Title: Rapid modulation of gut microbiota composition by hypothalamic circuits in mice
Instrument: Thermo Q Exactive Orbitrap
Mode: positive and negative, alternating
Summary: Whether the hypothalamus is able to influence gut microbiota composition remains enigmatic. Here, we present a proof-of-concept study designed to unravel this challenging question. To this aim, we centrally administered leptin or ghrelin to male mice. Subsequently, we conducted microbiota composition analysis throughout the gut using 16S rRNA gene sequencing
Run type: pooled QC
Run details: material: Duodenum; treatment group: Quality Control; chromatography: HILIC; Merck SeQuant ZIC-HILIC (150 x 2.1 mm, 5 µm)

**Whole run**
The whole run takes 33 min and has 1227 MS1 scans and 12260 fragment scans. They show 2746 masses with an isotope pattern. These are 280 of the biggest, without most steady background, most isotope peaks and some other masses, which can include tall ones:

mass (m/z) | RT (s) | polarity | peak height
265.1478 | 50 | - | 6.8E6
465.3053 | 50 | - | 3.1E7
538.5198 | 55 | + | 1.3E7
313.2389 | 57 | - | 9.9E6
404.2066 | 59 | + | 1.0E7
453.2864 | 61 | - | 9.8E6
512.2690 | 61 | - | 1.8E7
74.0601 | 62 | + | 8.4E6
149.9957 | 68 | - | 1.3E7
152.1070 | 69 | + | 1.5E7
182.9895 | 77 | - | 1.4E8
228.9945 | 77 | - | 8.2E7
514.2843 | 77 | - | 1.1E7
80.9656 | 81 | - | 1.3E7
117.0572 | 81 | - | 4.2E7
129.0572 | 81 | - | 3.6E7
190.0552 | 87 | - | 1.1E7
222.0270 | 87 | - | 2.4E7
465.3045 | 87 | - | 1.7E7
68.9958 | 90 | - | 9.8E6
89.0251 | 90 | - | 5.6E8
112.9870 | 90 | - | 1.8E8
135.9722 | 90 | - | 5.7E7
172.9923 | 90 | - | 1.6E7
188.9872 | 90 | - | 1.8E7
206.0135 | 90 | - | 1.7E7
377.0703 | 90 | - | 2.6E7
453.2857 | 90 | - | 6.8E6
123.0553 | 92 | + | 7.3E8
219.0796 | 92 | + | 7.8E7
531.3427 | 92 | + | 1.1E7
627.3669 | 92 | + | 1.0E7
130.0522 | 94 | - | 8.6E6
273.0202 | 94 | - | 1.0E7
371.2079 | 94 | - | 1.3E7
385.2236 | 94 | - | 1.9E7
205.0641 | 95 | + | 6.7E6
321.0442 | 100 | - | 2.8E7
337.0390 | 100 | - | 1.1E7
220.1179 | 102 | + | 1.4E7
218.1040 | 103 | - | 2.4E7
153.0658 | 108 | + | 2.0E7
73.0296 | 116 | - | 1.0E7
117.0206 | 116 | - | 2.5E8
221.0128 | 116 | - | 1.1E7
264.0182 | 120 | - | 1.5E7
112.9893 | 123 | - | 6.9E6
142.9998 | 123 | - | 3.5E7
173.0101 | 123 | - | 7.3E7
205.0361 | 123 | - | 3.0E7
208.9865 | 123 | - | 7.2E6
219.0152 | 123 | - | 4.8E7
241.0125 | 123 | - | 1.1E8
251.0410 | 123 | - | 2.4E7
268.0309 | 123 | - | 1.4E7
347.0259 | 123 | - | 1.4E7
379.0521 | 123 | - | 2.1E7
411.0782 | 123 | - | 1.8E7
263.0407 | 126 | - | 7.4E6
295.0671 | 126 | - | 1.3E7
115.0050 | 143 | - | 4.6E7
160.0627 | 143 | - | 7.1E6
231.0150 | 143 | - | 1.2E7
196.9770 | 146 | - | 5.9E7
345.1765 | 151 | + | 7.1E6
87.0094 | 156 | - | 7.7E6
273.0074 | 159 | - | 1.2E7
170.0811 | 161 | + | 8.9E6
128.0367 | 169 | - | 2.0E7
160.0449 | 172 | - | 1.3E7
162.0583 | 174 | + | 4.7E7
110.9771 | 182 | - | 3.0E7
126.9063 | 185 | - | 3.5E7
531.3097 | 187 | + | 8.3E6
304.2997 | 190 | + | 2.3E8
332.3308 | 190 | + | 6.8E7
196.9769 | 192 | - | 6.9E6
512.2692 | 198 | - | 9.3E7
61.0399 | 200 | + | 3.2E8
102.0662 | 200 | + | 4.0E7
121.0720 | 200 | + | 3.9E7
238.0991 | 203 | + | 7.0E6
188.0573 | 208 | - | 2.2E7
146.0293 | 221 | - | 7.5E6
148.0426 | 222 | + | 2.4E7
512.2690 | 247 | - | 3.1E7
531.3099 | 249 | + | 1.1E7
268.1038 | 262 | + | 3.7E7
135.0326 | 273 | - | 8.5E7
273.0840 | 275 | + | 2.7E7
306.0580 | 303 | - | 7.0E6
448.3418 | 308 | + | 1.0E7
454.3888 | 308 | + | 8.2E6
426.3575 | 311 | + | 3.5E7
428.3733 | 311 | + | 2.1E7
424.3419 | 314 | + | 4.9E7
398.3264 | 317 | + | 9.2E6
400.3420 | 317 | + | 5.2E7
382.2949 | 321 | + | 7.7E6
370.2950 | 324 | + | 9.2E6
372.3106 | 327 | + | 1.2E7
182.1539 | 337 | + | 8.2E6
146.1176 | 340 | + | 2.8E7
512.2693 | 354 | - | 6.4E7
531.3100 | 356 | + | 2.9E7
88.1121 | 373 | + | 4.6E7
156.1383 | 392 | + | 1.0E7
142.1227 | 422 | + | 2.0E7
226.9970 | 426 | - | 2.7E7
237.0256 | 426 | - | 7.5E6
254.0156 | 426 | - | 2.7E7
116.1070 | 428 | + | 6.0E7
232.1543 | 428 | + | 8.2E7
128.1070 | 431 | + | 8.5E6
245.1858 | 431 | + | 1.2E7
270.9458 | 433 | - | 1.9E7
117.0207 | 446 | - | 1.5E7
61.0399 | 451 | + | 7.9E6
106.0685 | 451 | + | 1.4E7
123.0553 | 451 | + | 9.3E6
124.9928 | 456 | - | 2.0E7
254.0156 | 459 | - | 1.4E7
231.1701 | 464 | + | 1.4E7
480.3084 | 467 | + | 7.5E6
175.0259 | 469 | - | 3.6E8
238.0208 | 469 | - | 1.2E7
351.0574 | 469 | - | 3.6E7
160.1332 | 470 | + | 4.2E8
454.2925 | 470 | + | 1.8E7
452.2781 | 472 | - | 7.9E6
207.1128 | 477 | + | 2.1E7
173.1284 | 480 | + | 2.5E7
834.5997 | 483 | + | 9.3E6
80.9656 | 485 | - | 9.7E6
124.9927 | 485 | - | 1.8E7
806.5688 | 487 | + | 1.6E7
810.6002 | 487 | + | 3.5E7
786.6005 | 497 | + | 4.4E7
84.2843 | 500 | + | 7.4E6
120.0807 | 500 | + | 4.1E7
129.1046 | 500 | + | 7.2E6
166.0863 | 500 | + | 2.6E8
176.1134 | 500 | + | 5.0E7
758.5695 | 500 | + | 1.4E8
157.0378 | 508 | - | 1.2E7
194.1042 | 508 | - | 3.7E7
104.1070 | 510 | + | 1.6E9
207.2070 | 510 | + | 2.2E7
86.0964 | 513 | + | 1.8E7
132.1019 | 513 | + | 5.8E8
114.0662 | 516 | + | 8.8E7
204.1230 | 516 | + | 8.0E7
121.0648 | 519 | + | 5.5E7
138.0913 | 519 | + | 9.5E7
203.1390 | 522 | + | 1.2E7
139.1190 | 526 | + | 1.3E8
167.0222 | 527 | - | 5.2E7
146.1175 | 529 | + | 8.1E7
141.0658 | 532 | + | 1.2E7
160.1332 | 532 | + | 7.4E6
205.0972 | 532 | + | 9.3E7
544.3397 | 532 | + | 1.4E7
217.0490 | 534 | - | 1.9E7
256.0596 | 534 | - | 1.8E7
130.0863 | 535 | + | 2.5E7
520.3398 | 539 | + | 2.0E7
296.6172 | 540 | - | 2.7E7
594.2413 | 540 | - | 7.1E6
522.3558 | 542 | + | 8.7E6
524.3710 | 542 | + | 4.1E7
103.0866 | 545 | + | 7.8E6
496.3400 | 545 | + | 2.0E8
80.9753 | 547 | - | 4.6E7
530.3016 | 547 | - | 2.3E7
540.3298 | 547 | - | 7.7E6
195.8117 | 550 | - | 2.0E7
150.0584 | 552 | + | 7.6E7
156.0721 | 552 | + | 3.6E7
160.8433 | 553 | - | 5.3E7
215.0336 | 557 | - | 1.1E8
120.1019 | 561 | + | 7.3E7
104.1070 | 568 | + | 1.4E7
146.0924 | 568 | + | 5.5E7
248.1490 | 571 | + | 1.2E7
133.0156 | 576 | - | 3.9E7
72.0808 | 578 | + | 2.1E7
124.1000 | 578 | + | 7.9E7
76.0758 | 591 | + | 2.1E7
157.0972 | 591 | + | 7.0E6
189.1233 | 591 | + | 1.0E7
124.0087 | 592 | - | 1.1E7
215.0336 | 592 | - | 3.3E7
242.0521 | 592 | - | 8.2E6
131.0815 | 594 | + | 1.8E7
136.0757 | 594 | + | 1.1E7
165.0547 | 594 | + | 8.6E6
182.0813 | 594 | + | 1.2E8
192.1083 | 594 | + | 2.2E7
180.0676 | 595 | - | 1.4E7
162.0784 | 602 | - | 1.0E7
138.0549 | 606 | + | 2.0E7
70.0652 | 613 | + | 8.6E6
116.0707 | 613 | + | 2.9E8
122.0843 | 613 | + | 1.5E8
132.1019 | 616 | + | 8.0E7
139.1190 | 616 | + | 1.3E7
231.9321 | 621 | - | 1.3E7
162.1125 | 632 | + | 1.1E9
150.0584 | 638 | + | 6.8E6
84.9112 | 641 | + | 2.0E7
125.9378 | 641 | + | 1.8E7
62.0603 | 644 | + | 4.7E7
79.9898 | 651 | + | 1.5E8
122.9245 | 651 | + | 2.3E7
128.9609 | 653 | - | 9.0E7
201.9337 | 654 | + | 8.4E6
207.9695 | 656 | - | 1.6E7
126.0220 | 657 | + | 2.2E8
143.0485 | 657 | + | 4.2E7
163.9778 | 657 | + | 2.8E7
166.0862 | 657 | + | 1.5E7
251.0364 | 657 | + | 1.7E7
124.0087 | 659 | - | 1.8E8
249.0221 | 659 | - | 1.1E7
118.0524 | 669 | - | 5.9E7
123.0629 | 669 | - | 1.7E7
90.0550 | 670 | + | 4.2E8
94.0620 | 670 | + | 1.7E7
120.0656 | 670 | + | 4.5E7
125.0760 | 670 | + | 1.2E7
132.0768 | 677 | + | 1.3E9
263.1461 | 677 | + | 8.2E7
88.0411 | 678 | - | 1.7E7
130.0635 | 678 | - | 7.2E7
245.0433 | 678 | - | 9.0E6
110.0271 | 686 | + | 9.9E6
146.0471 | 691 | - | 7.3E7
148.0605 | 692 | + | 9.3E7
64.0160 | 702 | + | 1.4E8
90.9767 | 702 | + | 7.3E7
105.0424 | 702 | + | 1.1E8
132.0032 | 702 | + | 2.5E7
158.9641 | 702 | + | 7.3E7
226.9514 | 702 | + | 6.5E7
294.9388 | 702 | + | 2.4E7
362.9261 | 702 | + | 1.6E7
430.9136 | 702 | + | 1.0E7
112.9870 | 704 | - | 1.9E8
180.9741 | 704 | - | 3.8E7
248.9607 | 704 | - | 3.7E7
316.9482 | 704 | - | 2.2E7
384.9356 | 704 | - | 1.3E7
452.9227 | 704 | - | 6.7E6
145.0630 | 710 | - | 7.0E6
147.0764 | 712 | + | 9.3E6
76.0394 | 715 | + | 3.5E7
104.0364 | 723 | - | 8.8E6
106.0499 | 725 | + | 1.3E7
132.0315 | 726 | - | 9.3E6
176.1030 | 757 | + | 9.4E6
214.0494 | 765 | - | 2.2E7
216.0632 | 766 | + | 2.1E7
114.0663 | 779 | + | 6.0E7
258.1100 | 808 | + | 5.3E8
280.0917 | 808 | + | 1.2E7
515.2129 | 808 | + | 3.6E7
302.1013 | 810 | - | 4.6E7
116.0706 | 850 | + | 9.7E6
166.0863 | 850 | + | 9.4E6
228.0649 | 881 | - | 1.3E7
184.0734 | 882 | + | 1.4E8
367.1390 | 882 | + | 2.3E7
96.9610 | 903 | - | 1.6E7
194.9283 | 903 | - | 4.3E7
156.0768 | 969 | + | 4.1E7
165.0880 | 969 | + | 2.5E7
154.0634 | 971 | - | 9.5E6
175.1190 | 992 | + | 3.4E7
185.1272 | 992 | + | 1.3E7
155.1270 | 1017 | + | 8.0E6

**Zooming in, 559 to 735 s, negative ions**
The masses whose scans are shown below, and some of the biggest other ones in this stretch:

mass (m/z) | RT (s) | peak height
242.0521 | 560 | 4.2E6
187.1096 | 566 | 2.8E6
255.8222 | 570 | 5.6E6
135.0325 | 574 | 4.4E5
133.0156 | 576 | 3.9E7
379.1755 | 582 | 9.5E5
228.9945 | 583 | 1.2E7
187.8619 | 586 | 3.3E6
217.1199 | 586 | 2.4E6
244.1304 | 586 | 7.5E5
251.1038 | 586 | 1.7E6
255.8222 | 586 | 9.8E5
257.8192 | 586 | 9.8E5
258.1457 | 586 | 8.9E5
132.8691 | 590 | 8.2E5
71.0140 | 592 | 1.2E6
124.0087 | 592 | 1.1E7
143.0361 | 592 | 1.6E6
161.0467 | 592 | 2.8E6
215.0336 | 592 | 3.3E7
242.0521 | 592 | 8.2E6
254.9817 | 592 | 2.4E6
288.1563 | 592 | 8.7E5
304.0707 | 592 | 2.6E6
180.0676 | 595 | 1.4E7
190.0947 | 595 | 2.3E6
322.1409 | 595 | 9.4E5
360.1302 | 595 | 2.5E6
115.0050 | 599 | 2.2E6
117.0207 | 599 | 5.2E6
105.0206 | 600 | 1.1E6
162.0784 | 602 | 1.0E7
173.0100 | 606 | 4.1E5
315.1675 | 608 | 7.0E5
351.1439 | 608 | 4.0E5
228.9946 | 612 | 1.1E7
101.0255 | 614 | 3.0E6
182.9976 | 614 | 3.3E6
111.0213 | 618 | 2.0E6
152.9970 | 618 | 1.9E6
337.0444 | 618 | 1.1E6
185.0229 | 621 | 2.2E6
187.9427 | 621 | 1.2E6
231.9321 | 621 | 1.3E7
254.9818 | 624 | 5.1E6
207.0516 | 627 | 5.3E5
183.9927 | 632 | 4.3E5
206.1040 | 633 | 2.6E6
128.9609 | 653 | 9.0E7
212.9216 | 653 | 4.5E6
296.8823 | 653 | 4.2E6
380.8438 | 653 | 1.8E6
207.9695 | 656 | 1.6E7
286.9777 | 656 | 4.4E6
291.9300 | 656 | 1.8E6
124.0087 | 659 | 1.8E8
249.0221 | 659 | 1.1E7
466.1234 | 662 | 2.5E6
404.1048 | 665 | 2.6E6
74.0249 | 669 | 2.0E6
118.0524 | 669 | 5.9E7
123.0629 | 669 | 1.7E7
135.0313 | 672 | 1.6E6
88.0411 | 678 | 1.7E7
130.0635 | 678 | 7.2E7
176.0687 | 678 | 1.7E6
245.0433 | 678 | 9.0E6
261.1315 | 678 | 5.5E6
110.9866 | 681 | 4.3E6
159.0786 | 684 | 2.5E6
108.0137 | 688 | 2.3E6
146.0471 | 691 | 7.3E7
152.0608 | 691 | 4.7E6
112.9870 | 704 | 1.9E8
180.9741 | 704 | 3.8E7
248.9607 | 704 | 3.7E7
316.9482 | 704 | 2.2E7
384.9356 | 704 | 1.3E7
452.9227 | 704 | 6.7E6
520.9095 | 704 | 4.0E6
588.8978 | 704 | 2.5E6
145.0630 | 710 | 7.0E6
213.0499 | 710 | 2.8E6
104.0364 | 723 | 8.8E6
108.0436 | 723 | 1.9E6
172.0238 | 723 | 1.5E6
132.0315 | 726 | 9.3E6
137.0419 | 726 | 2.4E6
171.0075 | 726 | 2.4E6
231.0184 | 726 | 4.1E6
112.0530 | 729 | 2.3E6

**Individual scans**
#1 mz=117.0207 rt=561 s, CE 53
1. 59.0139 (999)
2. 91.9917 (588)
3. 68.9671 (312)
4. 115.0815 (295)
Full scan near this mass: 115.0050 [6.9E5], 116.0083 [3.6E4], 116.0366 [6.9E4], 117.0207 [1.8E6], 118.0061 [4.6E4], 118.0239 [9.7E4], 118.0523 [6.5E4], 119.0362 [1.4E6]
Tentative composition C5HN4-. This ion alone may not settle the call. Some main peaks are unassigned, so the spectrum may be mixed.

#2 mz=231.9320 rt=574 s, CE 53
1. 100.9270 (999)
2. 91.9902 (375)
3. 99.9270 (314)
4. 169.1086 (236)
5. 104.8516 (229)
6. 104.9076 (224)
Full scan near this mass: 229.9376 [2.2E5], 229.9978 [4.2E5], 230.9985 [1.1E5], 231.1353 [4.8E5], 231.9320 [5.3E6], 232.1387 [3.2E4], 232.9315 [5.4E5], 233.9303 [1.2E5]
Likely inorganic or metal-containing ion.

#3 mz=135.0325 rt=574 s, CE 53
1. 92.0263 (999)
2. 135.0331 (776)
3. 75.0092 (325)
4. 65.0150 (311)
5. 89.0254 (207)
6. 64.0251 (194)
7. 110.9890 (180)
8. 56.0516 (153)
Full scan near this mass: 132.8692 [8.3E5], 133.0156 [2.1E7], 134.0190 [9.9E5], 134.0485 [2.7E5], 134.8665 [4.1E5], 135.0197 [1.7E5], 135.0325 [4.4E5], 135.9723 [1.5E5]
Precursor loses HNCO to 92.0263. The spectrum may be mixed.

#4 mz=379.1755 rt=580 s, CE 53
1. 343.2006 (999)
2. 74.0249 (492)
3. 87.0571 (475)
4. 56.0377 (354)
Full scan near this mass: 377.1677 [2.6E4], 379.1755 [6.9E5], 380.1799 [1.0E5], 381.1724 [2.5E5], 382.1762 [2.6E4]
C15H28ClN4O5-; most likely C15H28N4O5 as [M+Cl]-. No structure assigned. This ion alone may not settle the call.
Fragment ions:
- m/z 87.0571 C3H7N2O-
- m/z 74.0249 C2H4NO2-

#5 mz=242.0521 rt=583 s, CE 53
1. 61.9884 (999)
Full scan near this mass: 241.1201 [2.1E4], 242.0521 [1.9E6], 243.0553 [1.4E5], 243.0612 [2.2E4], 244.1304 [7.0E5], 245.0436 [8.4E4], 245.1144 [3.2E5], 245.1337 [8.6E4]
Precursor loses C6H12O6 to 61.9884. Candidate ion formulas, none certain: C6H12NO9-, score 0.48; C7H16NO4S2-, score 0.17.

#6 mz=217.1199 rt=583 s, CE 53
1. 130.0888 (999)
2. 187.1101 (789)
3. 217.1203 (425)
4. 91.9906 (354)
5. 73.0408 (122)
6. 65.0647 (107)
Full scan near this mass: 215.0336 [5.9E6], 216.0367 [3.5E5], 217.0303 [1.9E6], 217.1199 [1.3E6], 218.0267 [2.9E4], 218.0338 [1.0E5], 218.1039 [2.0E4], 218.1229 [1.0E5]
Tentative composition C9H17N2O4-. This scan alone may not settle the call. The spectrum may be mixed.

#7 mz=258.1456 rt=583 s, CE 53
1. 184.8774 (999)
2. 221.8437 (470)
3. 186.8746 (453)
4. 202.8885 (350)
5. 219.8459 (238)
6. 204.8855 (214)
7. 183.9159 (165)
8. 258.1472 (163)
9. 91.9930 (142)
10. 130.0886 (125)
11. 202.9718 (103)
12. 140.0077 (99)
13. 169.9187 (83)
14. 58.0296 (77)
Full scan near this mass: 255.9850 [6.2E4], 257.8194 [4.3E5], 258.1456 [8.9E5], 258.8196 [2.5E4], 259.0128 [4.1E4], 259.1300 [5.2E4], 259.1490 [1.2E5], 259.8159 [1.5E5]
Likely inorganic or metal-containing ion.

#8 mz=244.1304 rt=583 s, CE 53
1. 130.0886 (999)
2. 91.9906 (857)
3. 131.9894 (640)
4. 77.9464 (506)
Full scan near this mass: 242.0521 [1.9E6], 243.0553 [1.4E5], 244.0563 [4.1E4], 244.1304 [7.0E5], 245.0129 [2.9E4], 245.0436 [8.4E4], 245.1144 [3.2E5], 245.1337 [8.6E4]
The ion is C10H18N3O4-. This scan alone may not settle the call.

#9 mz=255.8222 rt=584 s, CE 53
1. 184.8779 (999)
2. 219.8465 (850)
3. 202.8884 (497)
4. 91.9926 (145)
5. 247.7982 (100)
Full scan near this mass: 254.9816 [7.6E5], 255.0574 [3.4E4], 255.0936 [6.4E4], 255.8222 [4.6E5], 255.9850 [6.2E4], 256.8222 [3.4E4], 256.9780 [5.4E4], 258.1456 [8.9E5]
Likely inorganic or metal-containing ion.

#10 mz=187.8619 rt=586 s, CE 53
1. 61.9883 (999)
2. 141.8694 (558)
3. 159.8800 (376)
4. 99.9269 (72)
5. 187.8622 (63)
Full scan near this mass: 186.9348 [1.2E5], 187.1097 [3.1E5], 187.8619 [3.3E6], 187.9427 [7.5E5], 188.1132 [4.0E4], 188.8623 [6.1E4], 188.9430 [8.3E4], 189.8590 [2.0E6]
Likely inorganic or metal-containing ion.

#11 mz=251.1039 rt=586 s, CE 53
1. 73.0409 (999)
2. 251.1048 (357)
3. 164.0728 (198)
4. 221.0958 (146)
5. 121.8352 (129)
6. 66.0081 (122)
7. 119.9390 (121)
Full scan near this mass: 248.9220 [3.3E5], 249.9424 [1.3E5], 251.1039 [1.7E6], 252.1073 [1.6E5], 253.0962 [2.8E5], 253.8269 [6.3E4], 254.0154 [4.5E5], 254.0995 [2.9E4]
Tentative composition C12H15N2O4-. This scan alone may not settle the call.
Fragment ions:
- m/z 251.1048 C12H15N2O4- (precursor)
- m/z 164.0728 C9H10NO2-
- m/z 73.0409 C2H5N2O-
Candidates for C12H16N2O4 [M-H]-, with the chance of each:
- Ser-phe, NC(CO)C(=O)NC(Cc1ccccc1)C(=O)O 27%
- none of these 73%

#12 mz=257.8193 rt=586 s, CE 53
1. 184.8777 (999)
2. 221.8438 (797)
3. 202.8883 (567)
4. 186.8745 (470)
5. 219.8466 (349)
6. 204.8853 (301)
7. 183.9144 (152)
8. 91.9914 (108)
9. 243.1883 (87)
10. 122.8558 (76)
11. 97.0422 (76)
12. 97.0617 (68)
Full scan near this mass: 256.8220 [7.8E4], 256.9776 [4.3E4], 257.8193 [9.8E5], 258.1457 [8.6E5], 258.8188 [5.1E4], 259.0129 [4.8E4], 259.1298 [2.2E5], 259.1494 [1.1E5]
Likely inorganic or metal-containing ion.

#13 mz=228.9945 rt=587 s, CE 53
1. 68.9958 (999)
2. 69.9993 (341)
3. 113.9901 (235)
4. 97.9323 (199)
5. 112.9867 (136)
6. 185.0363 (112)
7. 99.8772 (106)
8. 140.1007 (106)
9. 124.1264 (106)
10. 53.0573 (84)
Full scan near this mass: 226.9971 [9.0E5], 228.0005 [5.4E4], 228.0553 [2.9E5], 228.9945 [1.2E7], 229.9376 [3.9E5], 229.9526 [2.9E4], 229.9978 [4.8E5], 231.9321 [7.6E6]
The ion is C4H3F6O4-. This scan alone may not settle the call. Some main peaks are unassigned, so the spectrum may be mixed.

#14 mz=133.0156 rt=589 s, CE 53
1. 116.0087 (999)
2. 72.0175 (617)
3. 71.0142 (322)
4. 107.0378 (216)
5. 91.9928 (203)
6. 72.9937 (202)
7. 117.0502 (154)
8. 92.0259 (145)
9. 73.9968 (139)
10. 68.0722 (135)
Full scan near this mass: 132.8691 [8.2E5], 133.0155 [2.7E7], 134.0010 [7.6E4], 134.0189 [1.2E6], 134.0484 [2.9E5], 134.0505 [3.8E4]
Tentative composition C5HN4O-. This scan alone may not settle the call. Some main peaks are unassigned, so the spectrum may be mixed.

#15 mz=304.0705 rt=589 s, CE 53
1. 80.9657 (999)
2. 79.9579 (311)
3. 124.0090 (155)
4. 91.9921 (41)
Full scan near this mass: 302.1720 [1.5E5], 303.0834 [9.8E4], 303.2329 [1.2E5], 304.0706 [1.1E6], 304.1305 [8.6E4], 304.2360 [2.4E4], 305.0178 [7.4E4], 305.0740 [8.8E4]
Likely calcium adduct ion: CaC10H18NO7-.

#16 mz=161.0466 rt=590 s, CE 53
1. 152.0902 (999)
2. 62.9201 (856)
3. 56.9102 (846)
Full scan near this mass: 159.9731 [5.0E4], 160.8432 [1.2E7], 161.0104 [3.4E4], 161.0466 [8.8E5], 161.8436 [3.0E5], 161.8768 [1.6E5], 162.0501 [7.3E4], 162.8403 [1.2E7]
Tentative composition C7H5N4O-. This ion alone may not settle the call. The spectrum may be mixed.

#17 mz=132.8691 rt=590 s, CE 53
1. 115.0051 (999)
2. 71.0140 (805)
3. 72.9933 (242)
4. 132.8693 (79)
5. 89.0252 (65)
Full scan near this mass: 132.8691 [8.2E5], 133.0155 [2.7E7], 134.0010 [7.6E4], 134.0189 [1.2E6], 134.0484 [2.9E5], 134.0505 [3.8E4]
No annotation. The spectrum may be mixed.

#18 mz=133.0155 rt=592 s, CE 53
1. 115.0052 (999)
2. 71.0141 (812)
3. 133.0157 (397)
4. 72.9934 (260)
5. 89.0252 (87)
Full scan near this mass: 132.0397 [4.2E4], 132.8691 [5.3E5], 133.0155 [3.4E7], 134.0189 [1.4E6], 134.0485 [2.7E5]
Tentative composition C5HN4O-. This scan alone may not settle the call.

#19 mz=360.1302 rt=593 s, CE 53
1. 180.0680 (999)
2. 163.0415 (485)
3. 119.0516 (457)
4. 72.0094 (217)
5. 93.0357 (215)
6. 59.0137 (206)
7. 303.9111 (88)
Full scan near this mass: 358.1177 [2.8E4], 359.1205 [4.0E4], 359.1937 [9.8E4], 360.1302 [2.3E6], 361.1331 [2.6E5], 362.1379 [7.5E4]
Precursor loses C6H12O6 to 180.0680. Small ions: 72.0094 C2H2NO2-, 59.0137 C2H3O2-.

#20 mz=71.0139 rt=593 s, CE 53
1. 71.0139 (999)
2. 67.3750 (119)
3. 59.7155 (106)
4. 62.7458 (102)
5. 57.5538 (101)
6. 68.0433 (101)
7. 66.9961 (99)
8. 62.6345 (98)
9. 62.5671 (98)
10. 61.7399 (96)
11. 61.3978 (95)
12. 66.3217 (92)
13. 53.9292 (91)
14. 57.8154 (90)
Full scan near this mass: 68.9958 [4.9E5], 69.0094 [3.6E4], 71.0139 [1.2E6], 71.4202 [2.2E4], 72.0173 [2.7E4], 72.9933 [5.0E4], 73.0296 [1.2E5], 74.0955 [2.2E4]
The ion is C3H3O2-. This ion alone may not settle the call.

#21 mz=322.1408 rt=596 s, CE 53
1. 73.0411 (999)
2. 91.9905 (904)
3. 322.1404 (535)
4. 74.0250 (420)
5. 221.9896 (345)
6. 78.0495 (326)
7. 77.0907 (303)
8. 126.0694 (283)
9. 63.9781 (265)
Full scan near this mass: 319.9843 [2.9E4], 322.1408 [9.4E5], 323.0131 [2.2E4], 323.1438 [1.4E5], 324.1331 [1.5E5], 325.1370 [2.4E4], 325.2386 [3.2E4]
C15H20N3O5-; most likely C15H21N3O5 as [M-H]-. No structure assigned. This scan alone may not settle the call.
Fragment ions:
- m/z 322.1404 C15H20N3O5- (precursor)
- m/z 74.0250 C2H4NO2-
- m/z 73.0411 C2H5N2O-
Candidates for C15H21N3O5 [M-H]-, with the chance of each:
- Thr-Phe-Gly, CC(O)C(N)C(=O)NC(Cc1ccccc1)C(=O)NCC(=O)O 15%
- Gly-Phe-Thr, CC(O)C(NC(=O)C(Cc1ccccc1)NC(=O)CN)C(=O)O 12%
- none of these 73%

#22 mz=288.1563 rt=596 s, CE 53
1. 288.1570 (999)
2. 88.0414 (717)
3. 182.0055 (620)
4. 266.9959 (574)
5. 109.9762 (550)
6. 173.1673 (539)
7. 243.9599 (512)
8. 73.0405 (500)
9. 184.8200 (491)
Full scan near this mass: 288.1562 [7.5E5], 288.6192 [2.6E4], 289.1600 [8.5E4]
The ion is C12H22N3O5-. This scan alone may not settle the call.

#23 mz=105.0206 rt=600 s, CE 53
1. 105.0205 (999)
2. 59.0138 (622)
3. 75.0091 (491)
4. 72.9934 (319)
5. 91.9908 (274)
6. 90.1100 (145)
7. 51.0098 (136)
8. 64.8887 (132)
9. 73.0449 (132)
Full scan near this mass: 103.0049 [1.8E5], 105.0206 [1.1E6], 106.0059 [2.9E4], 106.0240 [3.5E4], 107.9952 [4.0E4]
Precursor loses CH2O to 75.0091, CH4O to 72.9934. Small ions: 75.0091 C2H3O3-, 72.9934 C2HO3-, 59.0138 C2H3O2-.

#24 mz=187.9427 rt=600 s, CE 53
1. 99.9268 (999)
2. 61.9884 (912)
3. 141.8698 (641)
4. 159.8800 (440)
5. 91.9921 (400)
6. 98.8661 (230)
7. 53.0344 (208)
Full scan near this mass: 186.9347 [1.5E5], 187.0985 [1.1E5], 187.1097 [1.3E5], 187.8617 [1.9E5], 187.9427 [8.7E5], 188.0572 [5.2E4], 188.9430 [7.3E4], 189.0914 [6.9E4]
Likely inorganic or metal-containing ion.

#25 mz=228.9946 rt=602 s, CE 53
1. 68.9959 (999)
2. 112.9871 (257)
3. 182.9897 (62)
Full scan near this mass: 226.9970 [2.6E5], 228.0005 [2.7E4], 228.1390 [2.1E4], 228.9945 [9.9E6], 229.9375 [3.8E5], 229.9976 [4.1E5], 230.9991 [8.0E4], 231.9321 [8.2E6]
Tentative composition C4H3F6O4-.
Fragment ions:
- m/z 182.9897 C3HF6O2-
- m/z 68.9959 CF3-

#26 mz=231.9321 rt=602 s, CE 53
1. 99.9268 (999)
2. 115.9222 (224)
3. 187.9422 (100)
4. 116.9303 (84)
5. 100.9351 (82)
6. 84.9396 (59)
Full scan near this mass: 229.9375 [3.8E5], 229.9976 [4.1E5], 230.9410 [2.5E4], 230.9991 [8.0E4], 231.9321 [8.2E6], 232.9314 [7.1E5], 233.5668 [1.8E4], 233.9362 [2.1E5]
Likely inorganic or metal-containing ion.

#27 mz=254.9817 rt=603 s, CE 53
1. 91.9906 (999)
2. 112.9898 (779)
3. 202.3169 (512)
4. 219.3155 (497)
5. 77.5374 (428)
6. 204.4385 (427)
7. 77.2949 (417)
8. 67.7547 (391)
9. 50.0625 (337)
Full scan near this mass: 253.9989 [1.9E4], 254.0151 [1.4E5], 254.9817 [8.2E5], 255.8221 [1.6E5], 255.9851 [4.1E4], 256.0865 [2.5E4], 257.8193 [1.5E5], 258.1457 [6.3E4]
Tentative composition C6H7O9S-. This scan alone may not settle the call. Some main peaks are unassigned, so the spectrum may be mixed.

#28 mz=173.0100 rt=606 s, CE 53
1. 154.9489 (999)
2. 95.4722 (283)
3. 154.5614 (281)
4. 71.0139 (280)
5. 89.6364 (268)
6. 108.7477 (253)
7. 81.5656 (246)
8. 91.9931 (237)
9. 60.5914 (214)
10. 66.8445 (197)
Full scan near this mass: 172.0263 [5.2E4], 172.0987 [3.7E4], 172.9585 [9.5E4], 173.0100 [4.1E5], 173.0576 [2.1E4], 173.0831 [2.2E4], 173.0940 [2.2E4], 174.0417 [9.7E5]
Likely inorganic or metal-containing ion. This scan alone may not settle the call.

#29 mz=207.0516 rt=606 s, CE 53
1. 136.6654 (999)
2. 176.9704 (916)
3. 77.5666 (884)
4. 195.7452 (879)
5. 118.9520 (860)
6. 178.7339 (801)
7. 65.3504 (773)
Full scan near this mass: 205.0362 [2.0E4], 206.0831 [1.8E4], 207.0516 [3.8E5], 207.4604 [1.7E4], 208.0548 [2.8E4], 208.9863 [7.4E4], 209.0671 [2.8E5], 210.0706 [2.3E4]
Tentative composition C7H11O7-. This scan alone may not settle the call. Some main peaks are unassigned, so the spectrum may be mixed.

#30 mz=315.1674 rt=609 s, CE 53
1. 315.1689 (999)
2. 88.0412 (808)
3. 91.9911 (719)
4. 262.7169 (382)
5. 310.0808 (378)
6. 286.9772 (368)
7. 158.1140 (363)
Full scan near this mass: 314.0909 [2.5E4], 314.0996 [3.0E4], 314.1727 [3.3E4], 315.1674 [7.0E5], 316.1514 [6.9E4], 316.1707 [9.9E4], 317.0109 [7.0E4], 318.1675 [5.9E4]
C13H23N4O5-; most likely C13H24N4O5 as [M-H]-. No structure assigned. This scan alone may not settle the call.
Fragment ions:
- m/z 315.1689 C13H23N4O5- (precursor)
- m/z 88.0412 C3H6NO2-

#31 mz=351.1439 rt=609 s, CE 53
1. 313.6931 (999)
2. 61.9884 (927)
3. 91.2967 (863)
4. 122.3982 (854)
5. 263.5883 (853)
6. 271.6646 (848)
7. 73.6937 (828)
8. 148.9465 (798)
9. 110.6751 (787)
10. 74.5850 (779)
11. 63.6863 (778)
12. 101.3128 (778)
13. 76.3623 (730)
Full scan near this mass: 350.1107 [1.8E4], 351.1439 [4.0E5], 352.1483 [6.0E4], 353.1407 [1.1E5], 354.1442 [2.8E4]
Comes out with scan 30, and the two masses fit one molecule, C13H24N4O5, as [M-H]- there and [M+Cl]- here. That would make the ion C13H24ClN4O5-.

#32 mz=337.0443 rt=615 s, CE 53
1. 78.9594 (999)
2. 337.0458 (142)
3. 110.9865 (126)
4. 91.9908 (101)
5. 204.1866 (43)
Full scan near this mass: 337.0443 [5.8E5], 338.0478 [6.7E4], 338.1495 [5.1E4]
C10H14N2O9P-; most likely C10H15N2O9P as [M-H]-. No structure assigned. Likely class: Pyrimidine nucleotides.
Fragment ions:
- m/z 337.0458 C10H14N2O9P- (precursor)
- m/z 78.9594 O3P-
Candidates for C10H15N2O9P [M-H]-, with the chance of each:
- COP(=O)(O)OCC1OC(n2ccc(=O)[nH]c2=O)C(O)C1O 48%
- COP(=O)(O)OC1C(CO)OC(n2ccc(=O)[nH]c2=O)C1O 3%
- none of these 49%

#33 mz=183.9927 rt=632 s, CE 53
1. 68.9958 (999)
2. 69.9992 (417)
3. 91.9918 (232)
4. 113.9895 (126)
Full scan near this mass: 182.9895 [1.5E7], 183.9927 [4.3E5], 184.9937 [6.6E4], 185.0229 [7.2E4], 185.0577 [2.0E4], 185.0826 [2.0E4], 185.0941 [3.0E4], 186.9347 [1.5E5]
[M-H]- of C3H2F6O2, probably 1,1,1,3,3,3-hexafluoropropane-2,2-diol, OC(O)(C(F)(F)F)C(F)(F)F. The selected precursor is its M+1 isotope peak.

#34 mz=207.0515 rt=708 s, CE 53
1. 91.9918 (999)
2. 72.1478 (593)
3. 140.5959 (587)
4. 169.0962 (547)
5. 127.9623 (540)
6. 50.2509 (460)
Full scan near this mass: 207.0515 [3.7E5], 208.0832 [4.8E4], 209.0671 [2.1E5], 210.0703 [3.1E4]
Tentative composition C7H11O7-. This scan alone may not settle the call. Some main peaks are unassigned, so the spectrum may be mixed.

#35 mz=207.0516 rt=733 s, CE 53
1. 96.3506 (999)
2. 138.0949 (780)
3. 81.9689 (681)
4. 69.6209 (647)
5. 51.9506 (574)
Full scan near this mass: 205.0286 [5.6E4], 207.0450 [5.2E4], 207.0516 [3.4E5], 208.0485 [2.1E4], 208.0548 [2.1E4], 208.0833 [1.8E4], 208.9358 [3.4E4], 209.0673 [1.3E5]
The ion is C7H11O7-. This scan alone may not settle the call. Some main peaks are unassigned, so the spectrum may be mixed.

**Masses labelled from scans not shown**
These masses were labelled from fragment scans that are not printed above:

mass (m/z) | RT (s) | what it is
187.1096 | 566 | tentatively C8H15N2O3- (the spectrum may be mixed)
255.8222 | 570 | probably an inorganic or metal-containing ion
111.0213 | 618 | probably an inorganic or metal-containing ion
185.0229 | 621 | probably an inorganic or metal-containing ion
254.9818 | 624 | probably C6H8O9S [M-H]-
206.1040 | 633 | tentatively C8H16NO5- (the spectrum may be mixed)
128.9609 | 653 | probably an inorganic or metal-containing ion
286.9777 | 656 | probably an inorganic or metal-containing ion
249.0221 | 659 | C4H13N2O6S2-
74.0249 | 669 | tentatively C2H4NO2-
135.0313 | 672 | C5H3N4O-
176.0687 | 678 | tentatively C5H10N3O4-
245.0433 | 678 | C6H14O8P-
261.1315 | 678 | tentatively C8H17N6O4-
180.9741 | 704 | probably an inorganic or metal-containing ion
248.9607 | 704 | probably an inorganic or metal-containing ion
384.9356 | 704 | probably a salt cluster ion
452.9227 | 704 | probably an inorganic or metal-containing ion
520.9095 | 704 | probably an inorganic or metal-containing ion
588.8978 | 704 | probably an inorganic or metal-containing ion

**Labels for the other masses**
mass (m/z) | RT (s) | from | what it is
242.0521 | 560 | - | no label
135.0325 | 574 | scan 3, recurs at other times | no label (perhaps background, or a peak's tail)
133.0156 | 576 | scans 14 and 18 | tentatively C5HN4O- (the spectrum may be mixed)
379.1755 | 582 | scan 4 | probably C15H28N4O5 [M+Cl]-
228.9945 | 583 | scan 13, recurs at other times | probably C4H3F6O4- (the spectrum may be mixed) (perhaps background, or a peak's tail)
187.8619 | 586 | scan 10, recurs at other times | probably an inorganic or metal-containing ion (perhaps background, or a peak's tail)
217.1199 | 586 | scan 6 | tentatively C9H17N2O4- (the spectrum may be mixed)
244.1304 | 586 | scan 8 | probably C10H18N3O4-
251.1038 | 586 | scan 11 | tentatively C12H15N2O4-
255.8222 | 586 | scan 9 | probably an inorganic or metal-containing ion
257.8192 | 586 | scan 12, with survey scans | probably an isotope peak of 255.8222
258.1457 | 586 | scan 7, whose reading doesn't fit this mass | no label
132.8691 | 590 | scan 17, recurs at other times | no label (perhaps background, or a peak's tail)
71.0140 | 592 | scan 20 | probably C3H3O2-
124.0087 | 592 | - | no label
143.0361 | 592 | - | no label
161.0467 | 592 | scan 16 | tentatively C7H5N4O- (the spectrum may be mixed)
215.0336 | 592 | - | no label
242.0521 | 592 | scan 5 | no label
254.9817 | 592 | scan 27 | tentatively C6H7O9S- (the spectrum may be mixed)
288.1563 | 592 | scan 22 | probably C12H22N3O5-
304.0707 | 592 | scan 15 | probably a calcium adduct ion
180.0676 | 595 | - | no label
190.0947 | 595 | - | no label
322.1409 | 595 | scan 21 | probably C15H21N3O5 [M-H]-
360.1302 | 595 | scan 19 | no label
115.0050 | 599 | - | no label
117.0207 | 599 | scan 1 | tentatively C5HN4- (the spectrum may be mixed)
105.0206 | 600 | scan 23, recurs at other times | no label (perhaps background, or a peak's tail)
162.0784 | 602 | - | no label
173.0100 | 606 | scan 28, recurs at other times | probably an inorganic or metal-containing ion (perhaps background, or a peak's tail)
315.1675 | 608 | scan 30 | probably C13H24N4O5 [M-H]-
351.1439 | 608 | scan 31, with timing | probably [M+Cl]- of the molecule that gives 315.1675 (C13H24N4O5)
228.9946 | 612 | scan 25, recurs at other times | tentatively C4H3F6O4- (perhaps background, or a peak's tail)
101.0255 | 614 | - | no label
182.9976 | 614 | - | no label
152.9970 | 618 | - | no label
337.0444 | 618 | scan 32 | probably C10H15N2O9P [M-H]-
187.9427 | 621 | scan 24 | probably an inorganic or metal-containing ion
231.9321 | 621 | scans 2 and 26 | probably an inorganic or metal-containing ion
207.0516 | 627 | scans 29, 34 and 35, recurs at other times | tentatively C7H11O7- (the spectrum may be mixed) (perhaps background, or a peak's tail)
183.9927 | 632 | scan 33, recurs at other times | perhaps an isotope peak of C3HF6O2- (perhaps background, or a peak's tail)
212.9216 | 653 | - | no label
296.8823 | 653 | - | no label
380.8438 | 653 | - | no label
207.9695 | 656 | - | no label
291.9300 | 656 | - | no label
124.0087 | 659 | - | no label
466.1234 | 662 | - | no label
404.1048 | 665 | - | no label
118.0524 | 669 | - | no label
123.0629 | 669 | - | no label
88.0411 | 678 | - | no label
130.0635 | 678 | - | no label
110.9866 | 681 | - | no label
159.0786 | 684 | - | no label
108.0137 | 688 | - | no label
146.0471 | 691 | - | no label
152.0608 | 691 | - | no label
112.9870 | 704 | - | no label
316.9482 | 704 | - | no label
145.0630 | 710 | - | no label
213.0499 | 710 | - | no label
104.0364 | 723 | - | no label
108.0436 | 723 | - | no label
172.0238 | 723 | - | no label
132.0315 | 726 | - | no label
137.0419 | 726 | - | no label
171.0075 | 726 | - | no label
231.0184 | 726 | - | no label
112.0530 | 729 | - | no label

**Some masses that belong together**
- At 608 s, 2 masses probably come from one molecule, C13H24N4O5: 315.1675 [M-H]- and 351.1439 [M+Cl]-.